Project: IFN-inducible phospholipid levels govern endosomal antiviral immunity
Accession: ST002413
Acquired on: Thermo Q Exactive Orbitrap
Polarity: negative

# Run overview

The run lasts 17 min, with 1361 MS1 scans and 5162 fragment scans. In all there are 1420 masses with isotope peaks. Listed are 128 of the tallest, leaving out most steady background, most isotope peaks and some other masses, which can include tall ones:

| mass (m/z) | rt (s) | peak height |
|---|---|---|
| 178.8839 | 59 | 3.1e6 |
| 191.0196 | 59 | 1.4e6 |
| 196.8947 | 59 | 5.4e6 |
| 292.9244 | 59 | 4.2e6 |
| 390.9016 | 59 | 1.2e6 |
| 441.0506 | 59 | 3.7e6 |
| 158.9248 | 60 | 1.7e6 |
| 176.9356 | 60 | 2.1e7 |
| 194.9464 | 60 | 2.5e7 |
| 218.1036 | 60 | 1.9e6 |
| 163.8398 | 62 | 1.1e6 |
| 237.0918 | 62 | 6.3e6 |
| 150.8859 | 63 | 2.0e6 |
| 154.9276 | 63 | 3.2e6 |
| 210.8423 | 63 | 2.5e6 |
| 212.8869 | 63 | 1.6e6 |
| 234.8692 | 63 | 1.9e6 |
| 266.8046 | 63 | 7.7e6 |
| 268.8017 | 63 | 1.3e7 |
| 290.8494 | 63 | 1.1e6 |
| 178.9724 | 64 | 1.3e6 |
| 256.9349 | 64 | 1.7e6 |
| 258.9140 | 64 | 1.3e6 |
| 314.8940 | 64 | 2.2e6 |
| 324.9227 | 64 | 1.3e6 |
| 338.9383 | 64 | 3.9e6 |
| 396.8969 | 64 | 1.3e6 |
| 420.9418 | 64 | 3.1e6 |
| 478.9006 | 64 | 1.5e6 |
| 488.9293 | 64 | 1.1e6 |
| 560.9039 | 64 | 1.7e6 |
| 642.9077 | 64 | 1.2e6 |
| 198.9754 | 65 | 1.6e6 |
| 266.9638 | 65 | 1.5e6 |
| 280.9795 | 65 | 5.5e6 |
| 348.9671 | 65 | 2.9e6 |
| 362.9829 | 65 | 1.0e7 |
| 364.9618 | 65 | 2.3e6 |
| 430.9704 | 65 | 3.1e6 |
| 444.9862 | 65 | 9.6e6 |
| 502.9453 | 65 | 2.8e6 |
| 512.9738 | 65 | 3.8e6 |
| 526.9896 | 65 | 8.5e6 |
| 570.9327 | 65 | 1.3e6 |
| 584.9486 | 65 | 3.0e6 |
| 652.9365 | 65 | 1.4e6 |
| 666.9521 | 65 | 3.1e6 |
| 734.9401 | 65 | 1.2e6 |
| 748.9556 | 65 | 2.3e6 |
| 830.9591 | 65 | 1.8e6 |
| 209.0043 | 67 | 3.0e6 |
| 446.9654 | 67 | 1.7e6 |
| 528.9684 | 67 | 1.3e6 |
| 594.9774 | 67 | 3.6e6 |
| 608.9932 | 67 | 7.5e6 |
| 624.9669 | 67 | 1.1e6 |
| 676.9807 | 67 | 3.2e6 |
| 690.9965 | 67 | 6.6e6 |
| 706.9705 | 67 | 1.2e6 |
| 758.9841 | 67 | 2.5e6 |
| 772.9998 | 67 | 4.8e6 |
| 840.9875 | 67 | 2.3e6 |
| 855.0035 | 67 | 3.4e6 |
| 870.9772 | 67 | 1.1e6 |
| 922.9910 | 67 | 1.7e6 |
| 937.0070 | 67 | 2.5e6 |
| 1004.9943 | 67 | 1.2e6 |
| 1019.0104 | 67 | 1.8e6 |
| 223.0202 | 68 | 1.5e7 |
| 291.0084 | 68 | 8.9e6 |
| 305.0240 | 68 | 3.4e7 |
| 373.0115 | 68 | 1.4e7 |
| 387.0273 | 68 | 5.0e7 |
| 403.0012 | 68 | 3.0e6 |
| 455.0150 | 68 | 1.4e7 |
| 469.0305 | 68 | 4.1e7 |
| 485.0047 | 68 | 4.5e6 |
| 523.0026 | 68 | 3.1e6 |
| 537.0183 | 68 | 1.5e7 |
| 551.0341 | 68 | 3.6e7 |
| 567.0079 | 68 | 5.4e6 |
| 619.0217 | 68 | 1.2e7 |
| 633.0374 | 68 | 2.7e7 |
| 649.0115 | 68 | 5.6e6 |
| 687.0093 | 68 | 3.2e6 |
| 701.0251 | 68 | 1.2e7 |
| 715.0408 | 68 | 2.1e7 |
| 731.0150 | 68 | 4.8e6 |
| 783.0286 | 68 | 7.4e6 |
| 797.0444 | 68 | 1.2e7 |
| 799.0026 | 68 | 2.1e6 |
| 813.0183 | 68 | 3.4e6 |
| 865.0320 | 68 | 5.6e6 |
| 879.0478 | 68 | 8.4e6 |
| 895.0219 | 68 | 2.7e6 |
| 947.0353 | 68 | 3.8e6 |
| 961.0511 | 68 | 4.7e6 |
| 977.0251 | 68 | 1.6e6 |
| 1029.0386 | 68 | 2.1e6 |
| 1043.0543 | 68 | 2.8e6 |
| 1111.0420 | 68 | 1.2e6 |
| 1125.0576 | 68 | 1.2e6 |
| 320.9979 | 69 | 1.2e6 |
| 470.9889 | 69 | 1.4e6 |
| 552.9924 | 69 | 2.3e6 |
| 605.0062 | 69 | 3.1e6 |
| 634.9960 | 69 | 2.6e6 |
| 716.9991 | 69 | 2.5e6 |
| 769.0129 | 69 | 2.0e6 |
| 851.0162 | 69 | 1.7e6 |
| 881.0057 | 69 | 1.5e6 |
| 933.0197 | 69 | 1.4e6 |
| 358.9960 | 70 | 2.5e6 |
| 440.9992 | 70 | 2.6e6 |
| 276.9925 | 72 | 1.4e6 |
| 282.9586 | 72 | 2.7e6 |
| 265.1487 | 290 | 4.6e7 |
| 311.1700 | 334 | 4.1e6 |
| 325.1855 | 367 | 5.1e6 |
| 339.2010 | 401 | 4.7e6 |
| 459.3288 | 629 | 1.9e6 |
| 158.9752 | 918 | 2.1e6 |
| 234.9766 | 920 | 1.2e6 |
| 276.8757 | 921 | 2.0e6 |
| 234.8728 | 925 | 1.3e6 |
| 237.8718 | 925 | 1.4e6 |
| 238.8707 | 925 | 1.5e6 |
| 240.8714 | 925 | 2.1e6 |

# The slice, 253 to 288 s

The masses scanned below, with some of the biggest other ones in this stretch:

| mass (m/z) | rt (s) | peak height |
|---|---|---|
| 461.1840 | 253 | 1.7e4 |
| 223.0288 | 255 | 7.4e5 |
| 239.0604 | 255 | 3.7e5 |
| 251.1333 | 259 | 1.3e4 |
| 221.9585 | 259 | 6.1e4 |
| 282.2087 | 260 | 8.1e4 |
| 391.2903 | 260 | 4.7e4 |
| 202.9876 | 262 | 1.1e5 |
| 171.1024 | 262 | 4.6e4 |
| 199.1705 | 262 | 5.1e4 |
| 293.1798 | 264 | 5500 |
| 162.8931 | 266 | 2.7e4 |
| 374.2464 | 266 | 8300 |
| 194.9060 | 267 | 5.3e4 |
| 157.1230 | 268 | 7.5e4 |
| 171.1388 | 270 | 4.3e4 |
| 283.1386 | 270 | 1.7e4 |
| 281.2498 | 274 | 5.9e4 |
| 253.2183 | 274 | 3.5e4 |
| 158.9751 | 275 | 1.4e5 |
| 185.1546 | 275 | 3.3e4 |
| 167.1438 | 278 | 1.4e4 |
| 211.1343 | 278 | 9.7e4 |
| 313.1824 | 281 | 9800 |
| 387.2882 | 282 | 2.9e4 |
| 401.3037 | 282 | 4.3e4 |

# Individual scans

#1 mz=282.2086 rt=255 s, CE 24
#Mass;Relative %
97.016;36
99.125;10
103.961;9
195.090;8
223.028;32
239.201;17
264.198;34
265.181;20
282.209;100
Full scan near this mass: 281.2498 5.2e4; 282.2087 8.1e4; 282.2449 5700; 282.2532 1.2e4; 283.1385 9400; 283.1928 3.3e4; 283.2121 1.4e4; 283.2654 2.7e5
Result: Best ion formula, uncertain: C16H28NO3-.

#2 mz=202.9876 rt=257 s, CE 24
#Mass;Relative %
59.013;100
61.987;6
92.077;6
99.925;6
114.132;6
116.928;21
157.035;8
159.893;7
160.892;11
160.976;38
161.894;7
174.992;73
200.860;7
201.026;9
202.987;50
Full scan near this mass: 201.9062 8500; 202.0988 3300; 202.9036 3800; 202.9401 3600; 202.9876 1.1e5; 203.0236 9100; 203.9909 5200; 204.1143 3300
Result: Neutral losses: CO to 174.992, C2H2O to 160.976.

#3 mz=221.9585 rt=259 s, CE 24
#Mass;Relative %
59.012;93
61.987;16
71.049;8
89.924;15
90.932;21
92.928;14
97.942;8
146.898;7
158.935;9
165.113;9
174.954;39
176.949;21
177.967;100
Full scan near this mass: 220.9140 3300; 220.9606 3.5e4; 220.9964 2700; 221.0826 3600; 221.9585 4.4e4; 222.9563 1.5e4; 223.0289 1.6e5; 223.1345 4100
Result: Reads as inorganic or metal-containing ion. Estimated probability 0.80.

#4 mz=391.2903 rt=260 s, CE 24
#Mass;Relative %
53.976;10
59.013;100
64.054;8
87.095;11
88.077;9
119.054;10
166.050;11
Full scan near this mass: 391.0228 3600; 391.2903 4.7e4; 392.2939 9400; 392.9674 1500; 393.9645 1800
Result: Formula candidates: C21H43O4S- 0.09.

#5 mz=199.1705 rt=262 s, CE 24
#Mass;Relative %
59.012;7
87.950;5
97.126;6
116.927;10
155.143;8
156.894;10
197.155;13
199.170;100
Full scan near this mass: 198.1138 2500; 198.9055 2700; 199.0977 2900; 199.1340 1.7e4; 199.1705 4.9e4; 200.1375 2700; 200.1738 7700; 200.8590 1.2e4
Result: Best ion formula, uncertain: C12H23O2-.

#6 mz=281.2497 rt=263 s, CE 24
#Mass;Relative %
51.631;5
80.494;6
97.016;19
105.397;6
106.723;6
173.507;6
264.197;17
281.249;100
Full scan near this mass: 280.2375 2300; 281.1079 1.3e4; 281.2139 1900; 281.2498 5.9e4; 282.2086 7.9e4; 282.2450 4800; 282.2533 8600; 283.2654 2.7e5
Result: Best ion formula, uncertain: C18H33O2-. A better scan would help confirm this.

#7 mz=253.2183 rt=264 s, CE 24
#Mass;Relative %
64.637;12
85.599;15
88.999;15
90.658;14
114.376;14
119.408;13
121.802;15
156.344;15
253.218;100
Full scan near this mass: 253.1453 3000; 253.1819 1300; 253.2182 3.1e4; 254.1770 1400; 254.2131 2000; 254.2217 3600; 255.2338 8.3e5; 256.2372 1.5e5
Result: Best ion formula, uncertain: C16H29O2-. A better scan would help confirm this. Some main peaks are unassigned, so the spectrum may be mixed.

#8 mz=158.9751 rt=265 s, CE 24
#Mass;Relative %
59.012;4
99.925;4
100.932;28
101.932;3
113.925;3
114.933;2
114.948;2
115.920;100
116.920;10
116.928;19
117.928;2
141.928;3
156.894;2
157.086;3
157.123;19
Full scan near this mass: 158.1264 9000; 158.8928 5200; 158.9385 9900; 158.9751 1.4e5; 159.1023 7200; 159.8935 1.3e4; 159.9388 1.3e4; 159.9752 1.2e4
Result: Reads as inorganic or metal-containing ion. Estimated probability 0.80.

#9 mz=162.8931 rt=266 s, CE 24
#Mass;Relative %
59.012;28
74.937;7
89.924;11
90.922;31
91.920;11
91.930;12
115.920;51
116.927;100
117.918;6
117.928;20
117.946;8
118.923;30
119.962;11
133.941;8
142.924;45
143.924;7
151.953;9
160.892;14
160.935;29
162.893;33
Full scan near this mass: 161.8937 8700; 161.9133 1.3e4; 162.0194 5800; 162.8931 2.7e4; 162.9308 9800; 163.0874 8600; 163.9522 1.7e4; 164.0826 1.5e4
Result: Reads as inorganic or metal-containing ion. Estimated probability 0.80. The spectrum may be mixed.

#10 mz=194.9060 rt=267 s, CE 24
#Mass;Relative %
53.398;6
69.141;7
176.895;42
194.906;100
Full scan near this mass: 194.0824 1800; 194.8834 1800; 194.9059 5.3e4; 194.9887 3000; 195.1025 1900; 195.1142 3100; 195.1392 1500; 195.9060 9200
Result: Reads as inorganic or metal-containing ion. A better scan would help confirm this. Estimated probability 0.78.

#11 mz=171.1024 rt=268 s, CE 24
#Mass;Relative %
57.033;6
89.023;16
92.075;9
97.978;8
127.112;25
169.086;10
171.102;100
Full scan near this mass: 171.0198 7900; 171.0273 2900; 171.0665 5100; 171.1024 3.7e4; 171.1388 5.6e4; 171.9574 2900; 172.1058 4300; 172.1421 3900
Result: Best ion formula, uncertain: C9H15O3-. A better scan would help confirm this. The spectrum may be mixed.

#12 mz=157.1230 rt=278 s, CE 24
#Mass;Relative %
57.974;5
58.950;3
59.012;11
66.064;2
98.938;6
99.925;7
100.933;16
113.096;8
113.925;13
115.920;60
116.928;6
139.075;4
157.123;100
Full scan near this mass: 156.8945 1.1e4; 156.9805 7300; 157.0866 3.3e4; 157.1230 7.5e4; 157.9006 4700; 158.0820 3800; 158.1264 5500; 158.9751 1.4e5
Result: Best ion formula, uncertain: C9H17O2-.

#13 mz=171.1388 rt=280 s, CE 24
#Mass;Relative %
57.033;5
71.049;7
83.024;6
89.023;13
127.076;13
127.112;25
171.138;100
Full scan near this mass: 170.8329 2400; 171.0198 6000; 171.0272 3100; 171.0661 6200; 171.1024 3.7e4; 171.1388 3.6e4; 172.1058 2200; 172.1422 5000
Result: Ion C10H19O2-, likely [M-H]- of C10H20O2; structure open. Estimated probability 0.77. The spectrum may be mixed.
Fragment ions: 57.033 = C3H5O-; 127.076 = C7H11O2- (loss of C3H8); 127.112 = C8H15O- (loss of C2H4O); 171.138 = C10H19O2- (precursor)
Ranked candidates for C10H20O2 [M-H]-: 2-ethyl-4,4-dimethylhexanoic acid, CCC(CC(C)(C)CC)C(=O)O: 8%; 4-methyl-2-(propan-2-yl)hexanoic acid, CCC(C)CC(C(=O)O)C(C)C: 5%; 3,4-dimethyl-2-propan-2-ylpentanoic acid, CC(C)C(C)C(C(=O)O)C(C)C: 3%; other: 84%

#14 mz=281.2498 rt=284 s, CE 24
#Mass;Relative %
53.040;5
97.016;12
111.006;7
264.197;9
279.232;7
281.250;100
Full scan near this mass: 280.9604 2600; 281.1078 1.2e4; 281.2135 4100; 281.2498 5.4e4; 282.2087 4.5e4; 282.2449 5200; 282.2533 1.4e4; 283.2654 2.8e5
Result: Best ion formula, uncertain: C18H33O2-. A better scan would help confirm this.

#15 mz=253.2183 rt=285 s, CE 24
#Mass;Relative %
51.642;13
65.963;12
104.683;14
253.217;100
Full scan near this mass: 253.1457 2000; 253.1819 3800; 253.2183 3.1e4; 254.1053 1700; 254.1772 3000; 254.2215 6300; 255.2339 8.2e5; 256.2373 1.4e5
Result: Best ion formula, uncertain: C16H29O2-. A better scan would help confirm this.

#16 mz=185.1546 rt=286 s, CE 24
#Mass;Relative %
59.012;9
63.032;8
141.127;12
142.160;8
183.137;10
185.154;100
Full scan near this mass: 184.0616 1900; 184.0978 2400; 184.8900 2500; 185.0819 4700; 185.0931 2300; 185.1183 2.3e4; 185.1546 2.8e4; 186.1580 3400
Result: Ion C11H21O2-, likely [M-H]- of C11H22O2; structure open. The spectrum may be mixed.

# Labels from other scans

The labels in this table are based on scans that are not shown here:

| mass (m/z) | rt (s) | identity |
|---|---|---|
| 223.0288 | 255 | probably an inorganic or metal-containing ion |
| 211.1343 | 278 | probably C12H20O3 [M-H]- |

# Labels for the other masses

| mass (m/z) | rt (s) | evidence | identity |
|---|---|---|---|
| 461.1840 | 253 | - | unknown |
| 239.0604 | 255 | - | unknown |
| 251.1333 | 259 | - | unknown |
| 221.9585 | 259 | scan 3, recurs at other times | probably an inorganic or metal-containing ion (perhaps background, or a peak's tail) |
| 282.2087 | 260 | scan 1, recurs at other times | tentatively C16H28NO3- (perhaps background, or a peak's tail) |
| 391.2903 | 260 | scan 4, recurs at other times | unknown (perhaps background, or a peak's tail) |
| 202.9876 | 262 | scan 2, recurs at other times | unknown (perhaps background, or a peak's tail) |
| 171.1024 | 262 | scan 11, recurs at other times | tentatively C9H15O3- (the spectrum may be mixed) (perhaps background, or a peak's tail) |
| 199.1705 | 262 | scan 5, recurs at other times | tentatively C12H23O2- (perhaps background, or a peak's tail) |
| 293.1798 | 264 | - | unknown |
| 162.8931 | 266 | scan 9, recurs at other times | probably an inorganic or metal-containing ion (perhaps background, or a peak's tail) |
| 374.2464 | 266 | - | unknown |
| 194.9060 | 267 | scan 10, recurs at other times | probably an inorganic or metal-containing ion (perhaps background, or a peak's tail) |
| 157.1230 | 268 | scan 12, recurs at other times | tentatively C9H17O2- (perhaps background, or a peak's tail) |
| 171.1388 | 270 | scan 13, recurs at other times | probably C10H20O2 [M-H]- (the spectrum may be mixed) (perhaps background, or a peak's tail) |
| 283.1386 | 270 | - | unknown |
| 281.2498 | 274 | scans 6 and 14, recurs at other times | tentatively C18H33O2- (perhaps background, or a peak's tail) |
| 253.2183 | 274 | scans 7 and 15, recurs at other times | tentatively C16H29O2- (the spectrum may be mixed) (perhaps background, or a peak's tail) |
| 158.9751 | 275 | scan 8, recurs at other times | probably an inorganic or metal-containing ion (perhaps background, or a peak's tail) |
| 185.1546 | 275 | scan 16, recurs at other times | probably C11H22O2 [M-H]- (the spectrum may be mixed) (perhaps background, or a peak's tail) |
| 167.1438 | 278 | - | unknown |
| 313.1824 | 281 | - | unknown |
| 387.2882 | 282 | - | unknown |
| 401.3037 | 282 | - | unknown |